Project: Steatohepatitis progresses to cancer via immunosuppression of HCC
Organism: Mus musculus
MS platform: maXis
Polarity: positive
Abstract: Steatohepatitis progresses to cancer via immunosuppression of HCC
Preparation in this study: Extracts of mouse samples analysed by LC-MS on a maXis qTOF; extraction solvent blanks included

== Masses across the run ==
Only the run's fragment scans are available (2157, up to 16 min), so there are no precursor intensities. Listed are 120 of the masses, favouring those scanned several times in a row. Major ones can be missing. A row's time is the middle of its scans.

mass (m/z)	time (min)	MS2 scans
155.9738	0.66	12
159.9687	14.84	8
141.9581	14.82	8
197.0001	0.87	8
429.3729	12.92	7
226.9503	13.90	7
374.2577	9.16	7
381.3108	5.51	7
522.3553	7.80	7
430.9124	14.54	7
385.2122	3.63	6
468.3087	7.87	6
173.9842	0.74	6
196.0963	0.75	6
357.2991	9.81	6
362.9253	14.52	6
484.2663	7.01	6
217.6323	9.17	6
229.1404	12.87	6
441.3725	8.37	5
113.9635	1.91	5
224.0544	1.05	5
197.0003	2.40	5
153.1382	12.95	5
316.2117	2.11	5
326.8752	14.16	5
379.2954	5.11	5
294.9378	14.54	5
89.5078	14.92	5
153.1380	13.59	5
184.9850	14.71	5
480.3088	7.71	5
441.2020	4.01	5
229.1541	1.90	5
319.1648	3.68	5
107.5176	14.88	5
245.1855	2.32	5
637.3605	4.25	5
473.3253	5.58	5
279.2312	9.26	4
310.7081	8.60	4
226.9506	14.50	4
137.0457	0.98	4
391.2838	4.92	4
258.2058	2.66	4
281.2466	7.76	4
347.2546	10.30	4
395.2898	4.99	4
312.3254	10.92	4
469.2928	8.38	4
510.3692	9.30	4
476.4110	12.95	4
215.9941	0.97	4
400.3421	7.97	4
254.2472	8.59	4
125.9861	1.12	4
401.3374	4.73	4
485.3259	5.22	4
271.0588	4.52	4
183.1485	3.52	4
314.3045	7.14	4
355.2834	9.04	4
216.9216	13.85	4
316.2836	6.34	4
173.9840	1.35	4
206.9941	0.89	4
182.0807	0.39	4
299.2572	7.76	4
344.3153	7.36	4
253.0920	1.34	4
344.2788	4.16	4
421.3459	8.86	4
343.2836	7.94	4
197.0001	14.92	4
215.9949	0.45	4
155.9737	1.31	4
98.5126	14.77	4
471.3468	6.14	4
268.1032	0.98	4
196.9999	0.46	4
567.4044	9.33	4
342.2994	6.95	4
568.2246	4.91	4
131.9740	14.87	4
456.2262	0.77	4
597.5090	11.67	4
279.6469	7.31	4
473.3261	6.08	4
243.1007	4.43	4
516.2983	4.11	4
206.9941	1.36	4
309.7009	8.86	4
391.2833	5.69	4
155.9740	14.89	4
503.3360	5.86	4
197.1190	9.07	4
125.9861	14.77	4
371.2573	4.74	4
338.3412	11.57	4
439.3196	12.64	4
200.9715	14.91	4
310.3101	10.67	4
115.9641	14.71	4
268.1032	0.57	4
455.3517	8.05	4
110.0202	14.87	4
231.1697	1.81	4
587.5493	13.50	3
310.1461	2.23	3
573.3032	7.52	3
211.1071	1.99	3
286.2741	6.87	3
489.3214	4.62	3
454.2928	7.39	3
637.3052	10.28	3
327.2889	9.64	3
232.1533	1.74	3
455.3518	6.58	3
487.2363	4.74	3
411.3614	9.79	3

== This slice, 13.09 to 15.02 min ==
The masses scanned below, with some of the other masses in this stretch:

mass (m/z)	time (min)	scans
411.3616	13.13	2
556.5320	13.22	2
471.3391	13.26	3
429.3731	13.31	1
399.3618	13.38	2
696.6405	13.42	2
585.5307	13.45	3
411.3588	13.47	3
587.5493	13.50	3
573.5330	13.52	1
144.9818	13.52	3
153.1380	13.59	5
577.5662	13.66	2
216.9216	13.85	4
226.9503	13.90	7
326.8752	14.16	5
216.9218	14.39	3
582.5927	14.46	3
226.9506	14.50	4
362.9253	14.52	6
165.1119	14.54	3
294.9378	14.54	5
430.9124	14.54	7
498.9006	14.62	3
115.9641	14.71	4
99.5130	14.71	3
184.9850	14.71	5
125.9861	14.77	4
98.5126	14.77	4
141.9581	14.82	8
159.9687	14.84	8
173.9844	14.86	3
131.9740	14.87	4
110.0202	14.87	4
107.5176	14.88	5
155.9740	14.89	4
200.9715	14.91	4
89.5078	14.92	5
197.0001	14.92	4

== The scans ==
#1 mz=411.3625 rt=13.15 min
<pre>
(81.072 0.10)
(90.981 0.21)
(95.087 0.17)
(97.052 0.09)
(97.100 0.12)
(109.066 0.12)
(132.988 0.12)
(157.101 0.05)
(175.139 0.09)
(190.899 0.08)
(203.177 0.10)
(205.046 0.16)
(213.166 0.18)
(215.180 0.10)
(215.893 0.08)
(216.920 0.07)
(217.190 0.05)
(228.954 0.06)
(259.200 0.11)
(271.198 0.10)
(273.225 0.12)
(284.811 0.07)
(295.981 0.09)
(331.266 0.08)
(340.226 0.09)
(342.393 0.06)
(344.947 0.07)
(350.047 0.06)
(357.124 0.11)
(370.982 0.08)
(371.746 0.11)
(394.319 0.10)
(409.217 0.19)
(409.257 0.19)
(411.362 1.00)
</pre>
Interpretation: Ion formula probably C29H47O+. A better scan would help confirm this. Much of the strong signal is not assigned to this ion.

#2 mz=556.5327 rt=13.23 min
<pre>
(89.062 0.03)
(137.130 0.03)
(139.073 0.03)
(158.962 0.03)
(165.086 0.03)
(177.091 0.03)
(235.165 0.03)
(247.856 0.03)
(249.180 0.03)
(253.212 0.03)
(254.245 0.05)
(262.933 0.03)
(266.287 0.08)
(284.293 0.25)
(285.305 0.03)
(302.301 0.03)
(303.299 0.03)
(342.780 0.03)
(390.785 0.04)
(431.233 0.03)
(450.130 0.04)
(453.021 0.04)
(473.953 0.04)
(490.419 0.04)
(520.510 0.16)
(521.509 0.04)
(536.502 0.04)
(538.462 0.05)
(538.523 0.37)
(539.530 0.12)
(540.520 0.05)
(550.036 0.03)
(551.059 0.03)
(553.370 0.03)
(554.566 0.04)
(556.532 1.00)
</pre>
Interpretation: Mass differences fit H2O to 538.523, 2 H2O to 520.510.

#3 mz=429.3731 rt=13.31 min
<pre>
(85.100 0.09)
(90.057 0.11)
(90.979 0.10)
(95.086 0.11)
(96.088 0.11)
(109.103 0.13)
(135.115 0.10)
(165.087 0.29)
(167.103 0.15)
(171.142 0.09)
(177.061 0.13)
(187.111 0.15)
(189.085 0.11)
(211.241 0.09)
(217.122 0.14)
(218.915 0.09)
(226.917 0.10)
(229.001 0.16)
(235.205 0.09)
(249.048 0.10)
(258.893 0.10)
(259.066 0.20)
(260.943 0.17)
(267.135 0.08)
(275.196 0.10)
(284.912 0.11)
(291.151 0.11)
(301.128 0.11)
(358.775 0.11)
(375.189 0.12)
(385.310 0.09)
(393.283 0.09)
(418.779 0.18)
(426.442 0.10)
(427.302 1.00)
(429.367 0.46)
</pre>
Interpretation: Composition C29H49O2+; not identified further. A better scan would help confirm this. Much of the strong signal is not assigned to this ion.

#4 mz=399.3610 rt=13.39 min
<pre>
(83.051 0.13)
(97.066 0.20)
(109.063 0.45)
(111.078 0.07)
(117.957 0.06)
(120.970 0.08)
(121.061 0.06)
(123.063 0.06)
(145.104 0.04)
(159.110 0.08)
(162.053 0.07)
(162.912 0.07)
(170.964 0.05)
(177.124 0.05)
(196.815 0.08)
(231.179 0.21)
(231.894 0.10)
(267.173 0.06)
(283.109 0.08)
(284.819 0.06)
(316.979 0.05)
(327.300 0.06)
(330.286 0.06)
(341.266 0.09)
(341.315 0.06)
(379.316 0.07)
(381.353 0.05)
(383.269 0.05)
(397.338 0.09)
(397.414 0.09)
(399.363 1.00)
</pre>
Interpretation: Composition C28H47O+; not identified further. A better scan would help confirm this.

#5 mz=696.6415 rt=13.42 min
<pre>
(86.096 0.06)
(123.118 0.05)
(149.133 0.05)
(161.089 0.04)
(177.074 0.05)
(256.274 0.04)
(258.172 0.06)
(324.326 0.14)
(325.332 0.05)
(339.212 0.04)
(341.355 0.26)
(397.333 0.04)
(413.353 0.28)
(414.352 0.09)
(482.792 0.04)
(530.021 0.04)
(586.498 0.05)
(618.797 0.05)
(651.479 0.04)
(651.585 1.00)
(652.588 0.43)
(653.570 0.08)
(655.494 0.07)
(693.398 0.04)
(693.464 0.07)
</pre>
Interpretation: Mass differences fit C2H7N to 651.585. Fragments with one fitting formula: 86.096 C5H12N+. Formula candidates: C43H87NO3P+, score 0.11.

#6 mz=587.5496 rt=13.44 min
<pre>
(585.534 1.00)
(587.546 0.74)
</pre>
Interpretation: Ion formula probably C36H72N2NaO2+. Another ion of the same compound would help confirm this.

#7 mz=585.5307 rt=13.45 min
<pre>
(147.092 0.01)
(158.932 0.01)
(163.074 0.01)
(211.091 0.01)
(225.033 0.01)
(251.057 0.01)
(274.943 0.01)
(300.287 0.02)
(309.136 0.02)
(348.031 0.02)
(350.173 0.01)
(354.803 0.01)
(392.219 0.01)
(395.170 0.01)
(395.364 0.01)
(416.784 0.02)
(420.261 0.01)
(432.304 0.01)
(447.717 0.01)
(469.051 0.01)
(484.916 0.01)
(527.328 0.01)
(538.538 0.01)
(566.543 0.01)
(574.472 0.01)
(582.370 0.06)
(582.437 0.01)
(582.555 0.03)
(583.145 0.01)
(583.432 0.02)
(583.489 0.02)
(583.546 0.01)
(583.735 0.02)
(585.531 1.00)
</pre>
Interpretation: Composition C36H70N2NaO2+; not identified further. Another ion of the same compound would help confirm this.

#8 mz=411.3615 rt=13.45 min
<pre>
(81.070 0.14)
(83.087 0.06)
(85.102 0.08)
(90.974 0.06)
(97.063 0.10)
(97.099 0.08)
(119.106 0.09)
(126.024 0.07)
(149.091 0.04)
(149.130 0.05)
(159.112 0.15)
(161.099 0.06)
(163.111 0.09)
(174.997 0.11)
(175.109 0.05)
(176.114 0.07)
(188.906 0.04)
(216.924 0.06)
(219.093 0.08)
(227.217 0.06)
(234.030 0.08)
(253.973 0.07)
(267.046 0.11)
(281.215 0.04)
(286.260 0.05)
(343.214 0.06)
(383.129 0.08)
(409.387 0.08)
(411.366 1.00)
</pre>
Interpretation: Fragments with one fitting formula: 149.091 C5H13N2O3+, 119.106 C6H15O2+, 81.070 C6H9+.

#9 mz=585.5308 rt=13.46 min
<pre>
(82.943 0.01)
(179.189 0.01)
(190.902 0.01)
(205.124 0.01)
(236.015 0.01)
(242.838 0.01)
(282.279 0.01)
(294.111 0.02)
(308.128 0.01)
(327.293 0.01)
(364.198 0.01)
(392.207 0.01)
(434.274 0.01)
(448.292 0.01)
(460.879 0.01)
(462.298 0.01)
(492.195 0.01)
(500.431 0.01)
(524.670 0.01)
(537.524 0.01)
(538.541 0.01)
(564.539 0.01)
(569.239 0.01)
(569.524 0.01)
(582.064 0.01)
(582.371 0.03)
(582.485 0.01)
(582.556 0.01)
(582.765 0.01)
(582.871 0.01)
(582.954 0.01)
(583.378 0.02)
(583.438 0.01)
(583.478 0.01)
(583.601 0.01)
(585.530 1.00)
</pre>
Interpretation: Composition C36H70N2NaO2+; not identified further. Another ion of the same compound would help confirm this.

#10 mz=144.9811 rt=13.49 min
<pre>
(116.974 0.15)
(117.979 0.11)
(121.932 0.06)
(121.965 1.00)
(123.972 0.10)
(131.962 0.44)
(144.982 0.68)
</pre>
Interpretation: Reads as inorganic or metal-containing ion. Estimated probability 0.80.

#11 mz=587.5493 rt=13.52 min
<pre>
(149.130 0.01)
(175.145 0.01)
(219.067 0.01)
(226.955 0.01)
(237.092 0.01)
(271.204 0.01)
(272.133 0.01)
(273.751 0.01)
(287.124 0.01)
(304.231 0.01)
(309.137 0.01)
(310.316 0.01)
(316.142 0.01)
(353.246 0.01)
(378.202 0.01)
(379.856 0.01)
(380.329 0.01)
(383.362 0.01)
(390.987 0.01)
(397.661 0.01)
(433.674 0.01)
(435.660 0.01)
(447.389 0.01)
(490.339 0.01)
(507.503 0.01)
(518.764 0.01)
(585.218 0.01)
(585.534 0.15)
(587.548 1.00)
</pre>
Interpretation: Ion formula probably C38H71N2O2+.

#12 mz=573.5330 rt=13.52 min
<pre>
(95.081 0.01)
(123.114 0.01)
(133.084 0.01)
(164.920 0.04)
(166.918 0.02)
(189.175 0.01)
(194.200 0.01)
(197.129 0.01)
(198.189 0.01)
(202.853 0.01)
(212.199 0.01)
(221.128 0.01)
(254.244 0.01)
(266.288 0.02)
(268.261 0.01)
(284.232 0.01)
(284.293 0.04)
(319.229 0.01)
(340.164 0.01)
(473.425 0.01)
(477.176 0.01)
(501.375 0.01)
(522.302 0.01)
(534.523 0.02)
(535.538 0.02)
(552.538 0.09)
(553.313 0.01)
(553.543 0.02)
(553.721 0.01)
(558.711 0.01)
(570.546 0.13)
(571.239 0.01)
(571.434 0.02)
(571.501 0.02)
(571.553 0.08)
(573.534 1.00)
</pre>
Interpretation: Composition C35H70N2NaO2+; not identified further. Another ion of the same compound would help confirm this.

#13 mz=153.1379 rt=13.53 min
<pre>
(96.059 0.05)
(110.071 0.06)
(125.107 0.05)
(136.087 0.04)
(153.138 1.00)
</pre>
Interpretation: Ion formula probably C9H17N2+.

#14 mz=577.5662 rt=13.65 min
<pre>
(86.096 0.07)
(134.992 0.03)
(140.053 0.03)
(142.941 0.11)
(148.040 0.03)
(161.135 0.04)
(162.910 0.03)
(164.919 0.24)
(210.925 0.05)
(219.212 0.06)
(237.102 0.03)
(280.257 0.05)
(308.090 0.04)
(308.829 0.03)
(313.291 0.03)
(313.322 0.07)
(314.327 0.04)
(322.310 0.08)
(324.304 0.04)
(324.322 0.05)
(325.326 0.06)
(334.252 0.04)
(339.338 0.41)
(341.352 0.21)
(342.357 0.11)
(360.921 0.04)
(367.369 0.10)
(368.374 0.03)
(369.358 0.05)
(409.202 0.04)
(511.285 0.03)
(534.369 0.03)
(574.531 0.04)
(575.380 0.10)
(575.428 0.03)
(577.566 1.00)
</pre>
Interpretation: Ion C37H73N2O2+, likely [M+H]+ of C37H72N2O2; structure open. A better scan would help confirm this. Estimated probability 0.72.
Peaks:
- 86.096 C5H12N+
- 219.212 C16H27+
- 313.322 C19H41N2O+
- 322.310 C21H40NO+
- 339.338 C21H43N2O+
- 341.352 C21H45N2O+
- 367.369 C23H47N2O+
- 577.566 C37H73N2O2+ precursor
Possible structures for C37H72N2O2 [M+H]+ (probability):
- 0.15 CCCCCCC=CCCCCCCCC(=O)NCCCCCNC(=O)CCCCCCCCCCCCCCC (in silico)
- 0.85 none of these

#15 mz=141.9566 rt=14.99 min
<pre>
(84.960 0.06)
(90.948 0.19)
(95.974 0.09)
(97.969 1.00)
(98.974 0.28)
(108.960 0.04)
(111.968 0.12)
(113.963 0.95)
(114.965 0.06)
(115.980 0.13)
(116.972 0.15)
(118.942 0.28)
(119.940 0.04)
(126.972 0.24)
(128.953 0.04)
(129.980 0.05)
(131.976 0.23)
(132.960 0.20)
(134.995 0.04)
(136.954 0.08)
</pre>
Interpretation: Reads as inorganic or metal-containing ion. Estimated probability 0.80.

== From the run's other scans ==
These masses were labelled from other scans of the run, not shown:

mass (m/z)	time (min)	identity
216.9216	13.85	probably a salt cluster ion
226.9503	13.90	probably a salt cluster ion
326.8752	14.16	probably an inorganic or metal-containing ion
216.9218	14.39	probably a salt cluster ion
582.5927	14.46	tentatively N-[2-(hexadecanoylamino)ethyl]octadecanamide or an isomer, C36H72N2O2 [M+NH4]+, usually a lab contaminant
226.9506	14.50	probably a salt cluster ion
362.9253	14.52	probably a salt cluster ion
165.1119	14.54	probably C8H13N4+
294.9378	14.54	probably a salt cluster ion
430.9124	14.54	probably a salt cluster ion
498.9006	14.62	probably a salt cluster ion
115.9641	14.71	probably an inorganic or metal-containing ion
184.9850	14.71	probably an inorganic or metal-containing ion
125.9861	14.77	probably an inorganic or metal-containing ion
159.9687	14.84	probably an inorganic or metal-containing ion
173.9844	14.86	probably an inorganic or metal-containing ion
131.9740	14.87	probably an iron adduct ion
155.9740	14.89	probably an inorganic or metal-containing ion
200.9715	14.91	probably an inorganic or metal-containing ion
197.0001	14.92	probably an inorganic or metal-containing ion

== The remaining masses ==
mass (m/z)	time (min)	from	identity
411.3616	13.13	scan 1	tentatively C29H47O+ (the spectrum may be mixed)
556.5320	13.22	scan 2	not assigned
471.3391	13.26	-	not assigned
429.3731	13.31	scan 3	probably C29H49O2+ (the spectrum may be mixed)
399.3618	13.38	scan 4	probably C28H47O+
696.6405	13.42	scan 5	not assigned
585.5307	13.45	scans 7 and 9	probably C36H70N2NaO2+
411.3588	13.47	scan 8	not assigned
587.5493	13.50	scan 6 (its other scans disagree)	tentatively C36H72N2NaO2+
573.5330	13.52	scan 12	probably C35H70N2NaO2+
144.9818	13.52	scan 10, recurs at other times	probably an inorganic or metal-containing ion (perhaps background, or a peak's tail)
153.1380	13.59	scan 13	tentatively C9H17N2+
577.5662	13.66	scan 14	probably C37H72N2O2 [M+H]+
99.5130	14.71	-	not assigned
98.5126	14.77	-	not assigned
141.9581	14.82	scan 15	probably an inorganic or metal-containing ion
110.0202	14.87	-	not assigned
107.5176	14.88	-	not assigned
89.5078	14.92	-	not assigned